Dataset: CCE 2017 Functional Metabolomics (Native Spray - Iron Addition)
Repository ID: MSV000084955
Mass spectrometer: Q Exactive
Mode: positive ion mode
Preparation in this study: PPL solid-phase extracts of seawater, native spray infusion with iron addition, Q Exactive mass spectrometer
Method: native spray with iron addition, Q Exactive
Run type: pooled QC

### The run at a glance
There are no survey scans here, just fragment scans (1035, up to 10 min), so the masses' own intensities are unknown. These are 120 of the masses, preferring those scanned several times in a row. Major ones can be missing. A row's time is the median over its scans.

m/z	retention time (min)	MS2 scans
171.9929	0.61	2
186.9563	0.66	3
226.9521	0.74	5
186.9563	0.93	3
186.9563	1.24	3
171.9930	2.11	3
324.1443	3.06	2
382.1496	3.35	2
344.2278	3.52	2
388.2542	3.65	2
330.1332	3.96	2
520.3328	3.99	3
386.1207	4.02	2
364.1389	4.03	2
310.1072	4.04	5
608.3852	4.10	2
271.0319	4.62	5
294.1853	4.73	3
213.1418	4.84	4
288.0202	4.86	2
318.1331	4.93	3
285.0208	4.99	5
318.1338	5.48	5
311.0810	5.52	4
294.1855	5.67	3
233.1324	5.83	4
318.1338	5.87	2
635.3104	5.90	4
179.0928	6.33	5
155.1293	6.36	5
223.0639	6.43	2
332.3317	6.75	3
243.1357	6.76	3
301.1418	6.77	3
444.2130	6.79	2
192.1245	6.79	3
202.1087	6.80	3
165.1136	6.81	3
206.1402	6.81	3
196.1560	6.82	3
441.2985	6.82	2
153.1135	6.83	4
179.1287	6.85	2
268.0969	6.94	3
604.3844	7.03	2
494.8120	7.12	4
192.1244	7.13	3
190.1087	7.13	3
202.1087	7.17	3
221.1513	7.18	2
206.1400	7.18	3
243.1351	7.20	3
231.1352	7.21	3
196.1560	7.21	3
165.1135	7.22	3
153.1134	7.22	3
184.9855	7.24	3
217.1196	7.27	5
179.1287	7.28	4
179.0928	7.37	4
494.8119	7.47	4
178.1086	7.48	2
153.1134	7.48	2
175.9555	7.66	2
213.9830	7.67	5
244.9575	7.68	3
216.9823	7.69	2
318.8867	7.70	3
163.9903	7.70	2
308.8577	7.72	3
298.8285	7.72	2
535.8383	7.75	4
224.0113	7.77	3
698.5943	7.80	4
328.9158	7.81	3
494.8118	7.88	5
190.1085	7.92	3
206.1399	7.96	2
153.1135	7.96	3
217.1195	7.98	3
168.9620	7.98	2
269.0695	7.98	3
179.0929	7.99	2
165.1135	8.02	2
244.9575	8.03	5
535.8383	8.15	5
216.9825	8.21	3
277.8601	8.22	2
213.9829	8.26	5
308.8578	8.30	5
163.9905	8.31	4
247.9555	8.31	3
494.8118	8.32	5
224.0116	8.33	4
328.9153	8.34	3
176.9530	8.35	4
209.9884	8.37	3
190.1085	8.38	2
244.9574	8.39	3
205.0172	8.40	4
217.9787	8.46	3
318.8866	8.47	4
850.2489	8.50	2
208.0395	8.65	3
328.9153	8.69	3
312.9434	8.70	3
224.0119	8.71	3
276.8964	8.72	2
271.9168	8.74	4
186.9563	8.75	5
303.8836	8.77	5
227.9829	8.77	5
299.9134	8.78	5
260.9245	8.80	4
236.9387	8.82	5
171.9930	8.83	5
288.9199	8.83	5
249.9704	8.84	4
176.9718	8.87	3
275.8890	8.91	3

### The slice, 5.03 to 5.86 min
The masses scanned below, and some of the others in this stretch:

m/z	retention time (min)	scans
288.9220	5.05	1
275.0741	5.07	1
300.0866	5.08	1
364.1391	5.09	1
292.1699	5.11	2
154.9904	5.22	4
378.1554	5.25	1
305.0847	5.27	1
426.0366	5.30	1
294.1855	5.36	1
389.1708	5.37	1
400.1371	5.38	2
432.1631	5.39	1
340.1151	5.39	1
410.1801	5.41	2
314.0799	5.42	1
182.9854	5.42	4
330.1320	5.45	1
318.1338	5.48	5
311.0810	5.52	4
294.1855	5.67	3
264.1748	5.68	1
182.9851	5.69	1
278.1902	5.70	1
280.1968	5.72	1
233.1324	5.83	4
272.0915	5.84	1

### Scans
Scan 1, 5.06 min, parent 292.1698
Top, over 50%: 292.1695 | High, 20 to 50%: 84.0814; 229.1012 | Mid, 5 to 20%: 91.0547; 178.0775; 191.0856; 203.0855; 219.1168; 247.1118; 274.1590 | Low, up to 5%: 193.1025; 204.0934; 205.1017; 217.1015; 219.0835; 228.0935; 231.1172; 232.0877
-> C20H22NO+; most likely C20H21NO as [M+H]+. No structure assigned.
Assigned peaks:
  292.1695 = precursor
  274.1590 = C20H20N+ (loss of H2O)
  247.1118 = C18H15O+ (loss of C2H7N)
  231.1172 = C18H15+ (loss of C2H7NO)
  229.1012 = C18H13+
  219.1168 = C17H15+ (loss of C3H7NO)
  217.1015 = C17H13+ (loss of C3H9NO)
  203.0855 = C16H11+ (loss of C4H11NO)
  191.0856 = C15H11+ (loss of C5H11NO)
  178.0775 = C14H10+•
  91.0547 = C7H7+
  84.0814 = C5H10N+
Chance of each structure for C20H21NO [M+H]+:
  CN(C)CCC=C1c2ccccc2C2OC2c2ccccc21 0.24
  CN(C)CCC=C1c2ccccc2CC(=O)c2ccccc21 (in silico) 0.14
  not listed 0.62

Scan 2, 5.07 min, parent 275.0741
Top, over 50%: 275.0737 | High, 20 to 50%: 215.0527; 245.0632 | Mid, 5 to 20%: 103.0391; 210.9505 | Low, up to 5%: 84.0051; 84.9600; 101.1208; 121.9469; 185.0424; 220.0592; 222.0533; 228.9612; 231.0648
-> Tentative composition C9H16NaO8+.
Assigned peaks:
  275.0737 = precursor
  245.0632 = C8H14NaO7+ (loss of CH2O)
  215.0527 = C7H12NaO6+ (loss of C2H4O2)
  185.0424 = C6H10NaO5+ (loss of C3H6O3)
  103.0391 = C4H7O3+ (loss of C5H9NaO5)
Chance of each structure for C9H16O8 [M+Na]+:
  acetyloxymethoxymethoxymethoxymethoxymethyl acetate, CC(=O)OCOCOCOCOCOC(C)=O 0.28
  not listed 0.72

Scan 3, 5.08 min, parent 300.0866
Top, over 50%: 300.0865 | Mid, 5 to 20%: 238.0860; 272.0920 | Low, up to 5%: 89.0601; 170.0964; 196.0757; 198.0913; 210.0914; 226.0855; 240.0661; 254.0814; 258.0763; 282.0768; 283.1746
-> Composition C16H14NO5+; not identified further.
Assigned peaks:
  300.0865 = precursor
  282.0768 = C16H12NO4+ (loss of H2O)
  272.0920 = C15H14NO4+ (loss of CO)
  258.0763 = C14H12NO4+ (loss of C2H2O)
  254.0814 = C15H12NO3+ (loss of CH2O2)
  240.0661 = C14H10NO3+ (loss of C2H4O2)
  238.0860 = C15H12NO2+ (loss of CH2O3)
  210.0914 = C14H12NO+ (loss of C2H2O4)
  198.0913 = C13H12NO+ (loss of C3H2O4)
  196.0757 = C13H10NO+ (loss of C3H4O4)
  170.0964 = C12H12N+ (loss of C4H2O5)

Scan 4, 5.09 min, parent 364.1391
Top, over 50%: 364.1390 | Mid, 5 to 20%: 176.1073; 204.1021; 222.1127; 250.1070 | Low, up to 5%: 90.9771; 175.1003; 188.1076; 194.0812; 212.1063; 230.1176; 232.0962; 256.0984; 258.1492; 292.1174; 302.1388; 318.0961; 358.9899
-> Composition C18H22NO7+; not identified further.
Assigned peaks:
  364.1390 = precursor
  302.1388 = C17H20NO4+ (loss of CH2O3)
  258.1492 = C16H20NO2+ (loss of C2H2O5)
  250.1070 = C13H16NO4+ (loss of C5H6O3)
  232.0962 = C13H14NO3+ (loss of C5H8O4)
  230.1176 = C14H16NO2+ (loss of C4H6O5)
  222.1127 = C12H16NO3+ (loss of C6H6O4)
  204.1021 = C12H14NO2+ (loss of C6H8O5)
  194.0812 = C10H12NO3+ (loss of C8H10O4)
  188.1076 = C12H14NO+ (loss of C6H8O6)
  176.1073 = C11H14NO+ (loss of C7H8O6)
  175.1003 = C11H13NO+•

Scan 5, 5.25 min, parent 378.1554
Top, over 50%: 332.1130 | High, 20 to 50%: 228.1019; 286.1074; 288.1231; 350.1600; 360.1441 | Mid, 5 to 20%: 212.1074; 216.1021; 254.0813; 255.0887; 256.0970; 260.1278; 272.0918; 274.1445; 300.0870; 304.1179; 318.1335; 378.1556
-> C19H24NO7+; most likely C19H23NO7 as [M+H]+. No structure assigned.
Assigned peaks:
  378.1556 = precursor
  360.1441 = C19H22NO6+ (loss of H2O)
  350.1600 = C18H24NO6+ (loss of CO)
  332.1130 = C17H18NO6+ (loss of C2H6O)
  318.1335 = C17H20NO5+ (loss of C2H4O2)
  304.1179 = C16H18NO5+ (loss of C3H6O2)
  300.0870 = C16H14NO5+
  288.1231 = C16H18NO4+ (loss of C3H6O3)
  286.1074 = C16H16NO4+ (loss of C3H8O3)
  274.1445 = C16H20NO3+ (loss of C3H4O4)
  272.0918 = C15H14NO4+ (loss of C4H10O3)
  260.1278 = C15H18NO3+ (loss of C4H6O4)
  256.0970 = C15H14NO3+ (loss of C4H10O4)
  255.0887 = C15H13NO3+•
  228.1019 = C14H14NO2+ (loss of C5H10O5)
  216.1021 = C13H14NO2+ (loss of C6H10O5)
  212.1074 = C14H14NO+ (loss of C5H10O6)

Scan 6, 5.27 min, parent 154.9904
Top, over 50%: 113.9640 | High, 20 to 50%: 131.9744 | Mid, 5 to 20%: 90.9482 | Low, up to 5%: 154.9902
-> Likely inorganic or metal-containing ion.

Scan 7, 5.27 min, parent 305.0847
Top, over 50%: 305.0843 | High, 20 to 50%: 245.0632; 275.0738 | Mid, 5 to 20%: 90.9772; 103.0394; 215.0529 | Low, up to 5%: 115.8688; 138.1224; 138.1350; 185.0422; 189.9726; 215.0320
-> Tentative composition C10H18NaO9+.
Assigned peaks:
  305.0843 = precursor
  275.0738 = C9H16NaO8+ (loss of CH2O)
  245.0632 = C8H14NaO7+ (loss of C2H4O2)
  215.0529 = C7H12NaO6+ (loss of C3H6O3)
  185.0422 = C6H10NaO5+ (loss of C4H8O4)
  103.0394 = C4H7O3+

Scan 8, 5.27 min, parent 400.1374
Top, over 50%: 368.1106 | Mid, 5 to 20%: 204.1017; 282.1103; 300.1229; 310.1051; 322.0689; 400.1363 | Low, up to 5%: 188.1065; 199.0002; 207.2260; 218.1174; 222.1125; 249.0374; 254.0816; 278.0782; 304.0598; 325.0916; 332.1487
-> C19H23NNaO7+; most likely C19H23NO7 as [M+Na]+. No structure assigned. Another ion of the same compound would help confirm this.
Assigned peaks:
  400.1363 = precursor
  368.1106 = C18H19NNaO6+ (loss of CH4O)
  310.1051 = C16H17NNaO4+ (loss of C3H6O3)
  300.1229 = C17H18NO4+ (loss of C2H5NaO3)
  282.1103 = C15H17NNaO3+ (loss of C4H6O4)
  254.0816 = C15H12NO3+
  222.1125 = C12H16NO3+ (loss of C7H7NaO4)
  204.1017 = C12H14NO2+ (loss of C7H9NaO5)

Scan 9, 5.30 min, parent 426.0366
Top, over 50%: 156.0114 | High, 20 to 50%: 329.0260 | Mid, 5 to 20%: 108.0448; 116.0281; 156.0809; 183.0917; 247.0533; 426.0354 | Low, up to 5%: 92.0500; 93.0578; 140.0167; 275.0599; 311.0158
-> C15H16N5O4S3+; most likely C15H15N5O4S3 as [M+H]+. No structure assigned.
Assigned peaks:
  426.0354 = precursor
  329.0260 = C10H11N5O4S2+•
  311.0158 = C12H11N2O4S2+ (loss of C3H5N3S)
  247.0533 = C12H11N2O2S+ (loss of C3H5N3O2S2)
  156.0809 = C11H10N+
  156.0114 = C6H6NO2S+
  116.0281 = C3H6N3S+
  108.0448 = C6H6NO+
  92.0500 = C6H6N+
Chance of each structure for C15H15N5O4S3 [M+H]+:
  Cc1nnc(NS(=O)(=O)c2ccc(NS(=O)(=O)c3ccc(N)cc3)cc2)s1 (in silico) 0.22
  not listed 0.78

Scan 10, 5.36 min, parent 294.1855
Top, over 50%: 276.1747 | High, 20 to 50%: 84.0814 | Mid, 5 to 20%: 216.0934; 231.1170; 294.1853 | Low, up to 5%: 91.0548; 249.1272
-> C20H24NO+; most likely C20H23NO as [M+H]+. No structure assigned.
Assigned peaks:
  294.1853 = precursor
  276.1747 = C20H22N+ (loss of H2O)
  231.1170 = C18H15+
  84.0814 = C5H10N+

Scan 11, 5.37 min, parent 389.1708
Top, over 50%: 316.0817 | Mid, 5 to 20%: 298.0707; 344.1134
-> Tentative composition C20H25N2O6+.
Assigned peaks:
  344.1134 = C18H18NO6+ (loss of C2H7N)
  316.0817 = C16H14NO6+ (loss of C4H11N)

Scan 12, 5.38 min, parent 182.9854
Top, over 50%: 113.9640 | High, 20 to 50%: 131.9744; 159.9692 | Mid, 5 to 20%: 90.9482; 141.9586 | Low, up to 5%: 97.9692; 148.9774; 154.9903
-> Likely inorganic or metal-containing ion.

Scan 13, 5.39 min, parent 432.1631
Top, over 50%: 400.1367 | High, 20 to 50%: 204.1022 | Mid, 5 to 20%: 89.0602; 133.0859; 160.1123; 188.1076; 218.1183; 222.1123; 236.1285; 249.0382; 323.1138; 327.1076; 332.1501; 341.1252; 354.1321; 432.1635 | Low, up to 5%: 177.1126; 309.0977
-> C20H27NNaO8+; most likely C20H27NO8 as [M+Na]+. No structure assigned. Another ion of the same compound would help confirm this.
Assigned peaks:
  432.1635 = precursor
  400.1367 = C19H23NNaO7+ (loss of CH4O)
  354.1321 = C18H21NNaO5+ (loss of C2H6O3)
  332.1501 = C18H22NO5+ (loss of C2H5NaO3)
  327.1076 = C15H19O8+ (loss of C5H8NNa)
  323.1138 = C16H19O7+ (loss of C4H8NNaO)
  309.0977 = C15H17O7+ (loss of C5H10NNaO)
  249.0382 = C10H10NaO6+ (loss of C10H17NO2)
  236.1285 = C13H18NO3+ (loss of C7H9NaO5)
  222.1123 = C12H16NO3+
  218.1183 = C13H16NO2+
  204.1022 = C12H14NO2+
  188.1076 = C12H14NO+
  177.1126 = C8H17O4+
  160.1123 = C11H14N+
  133.0859 = C6H13O3+
  89.0602 = C4H9O2+

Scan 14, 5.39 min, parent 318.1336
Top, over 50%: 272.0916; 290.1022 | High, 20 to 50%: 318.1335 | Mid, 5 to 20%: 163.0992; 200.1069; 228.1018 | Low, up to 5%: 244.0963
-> Tentative composition C17H20NO5+.
Assigned peaks:
  318.1335 = precursor
  290.1022 = C15H16NO5+ (loss of C2H4)
  272.0916 = C15H14NO4+ (loss of C2H6O)
  228.1018 = C14H14NO2+ (loss of C3H6O3)
  200.1069 = C13H14NO+ (loss of C4H6O4)

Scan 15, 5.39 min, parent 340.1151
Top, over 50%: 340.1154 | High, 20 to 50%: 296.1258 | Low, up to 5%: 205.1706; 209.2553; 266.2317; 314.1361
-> C17H19NNaO5+; most likely C17H19NO5 as [M+Na]+. No structure assigned. Another ion of the same compound would help confirm this.
Assigned peaks:
  340.1154 = precursor
  296.1258 = C16H19NNaO3+ (loss of CO2)

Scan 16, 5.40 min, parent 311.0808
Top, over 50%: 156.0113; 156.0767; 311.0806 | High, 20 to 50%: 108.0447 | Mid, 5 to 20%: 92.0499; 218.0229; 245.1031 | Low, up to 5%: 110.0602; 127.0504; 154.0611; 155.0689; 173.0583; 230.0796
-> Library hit: Sulfadimethoxine; C12H14N4O4S; [M+H]+; Nc1ccc(S(=O)(=O)Nc2cc(OC)nc(OC)n2)cc1. Compound class: Benzenoids > Benzene and substituted derivatives.
Assigned peaks:
  311.0806 = precursor
  245.1031 = C12H13N4O2+ (loss of H2O2S)
  218.0229 = C6H8N3O4S+ (*S(=O)(=O)Nc1cc(OC)nc(OC)n1)
  156.0767 = C6H10N3O2+ (*Nc1cc(OC)nc(OC)n1)
  156.0113 = C6H6NO2S+ (*S(=O)(=O)c1ccc(N)cc1)
  154.0611 = C6H8N3O2+ (*Nc1cc(OC)nc(OC)n1)
  127.0504 = C5H7N2O2+ (loss of C7H8N2O2S)
  110.0602 = C6H8NO+
  108.0447 = C6H6NO+
  92.0499 = C6H6N+ (*c1ccc(N)cc1)

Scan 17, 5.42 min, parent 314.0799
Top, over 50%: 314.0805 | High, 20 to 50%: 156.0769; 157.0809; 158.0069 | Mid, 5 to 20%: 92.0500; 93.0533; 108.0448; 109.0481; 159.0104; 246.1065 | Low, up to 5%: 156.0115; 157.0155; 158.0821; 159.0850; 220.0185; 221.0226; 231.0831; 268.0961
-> Low-mass fragments fit 156.0769 C6H10N3O2+, 108.0448 C6H6NO+, 92.0500 C6H6N+. Formula: undetermined. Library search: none.

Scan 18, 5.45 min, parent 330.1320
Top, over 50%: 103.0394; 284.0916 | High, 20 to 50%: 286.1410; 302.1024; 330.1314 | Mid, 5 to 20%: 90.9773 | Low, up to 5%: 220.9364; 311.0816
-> Neutral losses: C2H6O to 284.0916. Low-mass fragments fit 103.0394 C4H7O3+. Formula: undetermined. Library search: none.

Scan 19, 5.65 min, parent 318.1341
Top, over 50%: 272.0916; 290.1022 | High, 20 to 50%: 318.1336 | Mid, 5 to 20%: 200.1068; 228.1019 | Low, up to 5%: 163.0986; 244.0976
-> This mass peaks at the same time as that of scan 15, and the two masses fit one molecule, C17H19NO5, as [M+Na]+ there and [M+H]+ here. So this ion is probably C17H20NO5+.
Assigned peaks:
  318.1336 = precursor
  290.1022 = C15H16NO5+ (loss of C2H4)
  272.0916 = C15H14NO4+ (loss of C2H6O)
  228.1019 = C14H14NO2+ (loss of C3H6O3)
  200.1068 = C13H14NO+ (loss of C4H6O4)

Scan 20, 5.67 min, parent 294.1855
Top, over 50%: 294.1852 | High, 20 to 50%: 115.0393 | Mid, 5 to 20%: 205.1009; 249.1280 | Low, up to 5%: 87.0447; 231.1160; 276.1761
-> Composition C20H24NO+; not identified further. This scan alone may not settle the call.

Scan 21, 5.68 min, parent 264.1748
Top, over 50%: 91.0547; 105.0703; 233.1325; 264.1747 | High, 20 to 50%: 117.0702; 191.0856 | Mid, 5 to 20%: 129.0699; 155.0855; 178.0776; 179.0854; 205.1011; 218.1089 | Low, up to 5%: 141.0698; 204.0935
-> Nortriptyline, C19H21N, [M+H]+, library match (level 2). SMILES C1(=CCCNC)c2ccccc2CCc2ccccc21. (Benzenoids > Dibenzocycloheptenes).
Assigned peaks:
  264.1747 = precursor
  233.1325 = C18H17+ (loss of CH5N)
  218.1089 = C17H14+•
  205.1011 = C16H13+ (*C=C1c2ccccc2CCc2ccccc21)
  191.0856 = C15H11+ (loss of C4H11N)
  179.0854 = C14H11+ (loss of C5H11N)
  155.0855 = C12H11+ (loss of C7H11N)
  141.0698 = C11H9+ (loss of C8H13N)
  129.0699 = C10H9+ (loss of C9H13N)
  117.0702 = C9H9+ (loss of C10H13N)
  105.0703 = C8H9+ (loss of C11H13N)
  91.0547 = C7H7+ benzyl/tropylium

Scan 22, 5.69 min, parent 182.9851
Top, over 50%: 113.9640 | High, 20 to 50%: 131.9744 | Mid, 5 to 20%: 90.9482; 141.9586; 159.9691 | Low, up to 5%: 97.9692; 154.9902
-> Likely inorganic or metal-containing ion.

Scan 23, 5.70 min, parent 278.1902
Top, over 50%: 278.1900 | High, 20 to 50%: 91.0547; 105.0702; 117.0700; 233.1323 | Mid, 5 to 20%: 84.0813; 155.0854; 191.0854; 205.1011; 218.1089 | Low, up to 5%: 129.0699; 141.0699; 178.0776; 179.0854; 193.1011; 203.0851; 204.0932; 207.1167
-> Level 2: Amitriptyline | C20H23N | [M+H]+ | CN(C)CCC=C1c2ccccc2CCc2ccccc21.
Assigned peaks:
  278.1900 = precursor
  233.1323 = C18H17+ (loss of C2H7N)
  218.1089 = C17H14+•
  207.1167 = C16H15+ (*C=C1c2ccccc2CCc2ccccc21)
  205.1011 = C16H13+ (*C=C1c2ccccc2CCc2ccccc21)
  193.1011 = C15H13+ (loss of C5H11N)
  191.0854 = C15H11+ (loss of C5H13N)
  179.0854 = C14H11+ (loss of C6H13N)
  155.0854 = C12H11+ (loss of C8H13N)
  141.0699 = C11H9+ (loss of C9H15N)
  129.0699 = C10H9+ (loss of C10H15N)
  117.0700 = C9H9+ (loss of C11H15N)
  105.0702 = C8H9+ (loss of C12H15N)
  91.0547 = C7H7+ benzyl/tropylium
  84.0813 = C5H10N+ (loss of C15H14)

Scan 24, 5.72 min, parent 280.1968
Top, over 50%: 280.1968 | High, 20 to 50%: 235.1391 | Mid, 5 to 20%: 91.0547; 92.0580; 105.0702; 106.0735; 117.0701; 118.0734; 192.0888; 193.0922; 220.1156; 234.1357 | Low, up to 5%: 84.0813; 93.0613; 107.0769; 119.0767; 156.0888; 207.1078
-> Neutral losses: C2H7N to 235.1391. Formula: undetermined. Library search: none.

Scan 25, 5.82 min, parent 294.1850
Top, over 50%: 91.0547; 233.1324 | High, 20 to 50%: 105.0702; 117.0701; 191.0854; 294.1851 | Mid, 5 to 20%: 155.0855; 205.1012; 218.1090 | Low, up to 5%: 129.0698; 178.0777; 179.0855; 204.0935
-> Composition C20H24NO+; not identified further. Class: Dibenzocycloheptenes.
Assigned peaks:
  294.1851 = precursor
  233.1324 = C18H17+ (loss of C2H7NO)
  218.1090 = C17H14+•
  205.1012 = C16H13+ (loss of C4H11NO)
  191.0854 = C15H11+ (loss of C5H13NO)
  155.0855 = C12H11+ (loss of C8H13NO)
  117.0701 = C9H9+ (loss of C11H15NO)
  105.0702 = C8H9+ (loss of C12H15NO)
  91.0547 = C7H7+

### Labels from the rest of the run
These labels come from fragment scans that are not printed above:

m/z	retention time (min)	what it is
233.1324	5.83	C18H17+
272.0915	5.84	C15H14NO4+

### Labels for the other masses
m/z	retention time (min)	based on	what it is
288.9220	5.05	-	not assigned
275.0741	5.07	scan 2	tentatively C9H16NaO8+
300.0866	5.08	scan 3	C16H14NO5+
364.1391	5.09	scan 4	C18H22NO7+
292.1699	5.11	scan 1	probably C20H21NO [M+H]+
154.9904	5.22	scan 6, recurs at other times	probably an inorganic or metal-containing ion (perhaps background, or a peak's tail)
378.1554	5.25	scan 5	probably C19H23NO7 [M+H]+
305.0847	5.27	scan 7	tentatively C10H18NaO9+
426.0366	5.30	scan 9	probably C15H15N5O4S3 [M+H]+
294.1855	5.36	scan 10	probably C20H23NO [M+H]+
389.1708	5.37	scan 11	tentatively C20H25N2O6+
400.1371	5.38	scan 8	probably C19H23NO7 [M+Na]+
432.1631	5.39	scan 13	probably C20H27NO8 [M+Na]+
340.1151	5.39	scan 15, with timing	probably [M+Na]+ of the molecule that gives 318.1338 (C17H19NO5)
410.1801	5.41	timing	probably [M+H]+ of the molecule that gives 432.1631 (C20H27NO8)
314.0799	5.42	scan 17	not assigned
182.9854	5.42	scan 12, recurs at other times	probably an inorganic or metal-containing ion (perhaps background, or a peak's tail)
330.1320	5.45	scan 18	not assigned
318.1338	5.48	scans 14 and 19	probably C17H19NO5 [M+H]+
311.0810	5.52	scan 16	putatively Sulfadimethoxine, C12H14N4O4S [M+H]+, often an added standard
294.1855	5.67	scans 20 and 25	probably C20H24NO+
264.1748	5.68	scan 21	putatively Nortriptyline, C19H21N [M+H]+
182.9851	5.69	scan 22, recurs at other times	probably an inorganic or metal-containing ion (perhaps background, or a peak's tail)
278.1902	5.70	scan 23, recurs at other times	putatively Amitriptyline, C20H23N [M+H]+ (perhaps background, or a peak's tail)
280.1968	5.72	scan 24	not assigned

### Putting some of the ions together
- At 5.39 min, 2 masses probably come from one molecule, C20H27NO8: 432.1631 [M+Na]+ and 410.1801 [M+H]+.
- At 5.48 min, 2 masses probably come from one molecule, C17H19NO5: 318.1338 [M+H]+ and 340.1151 [M+Na]+.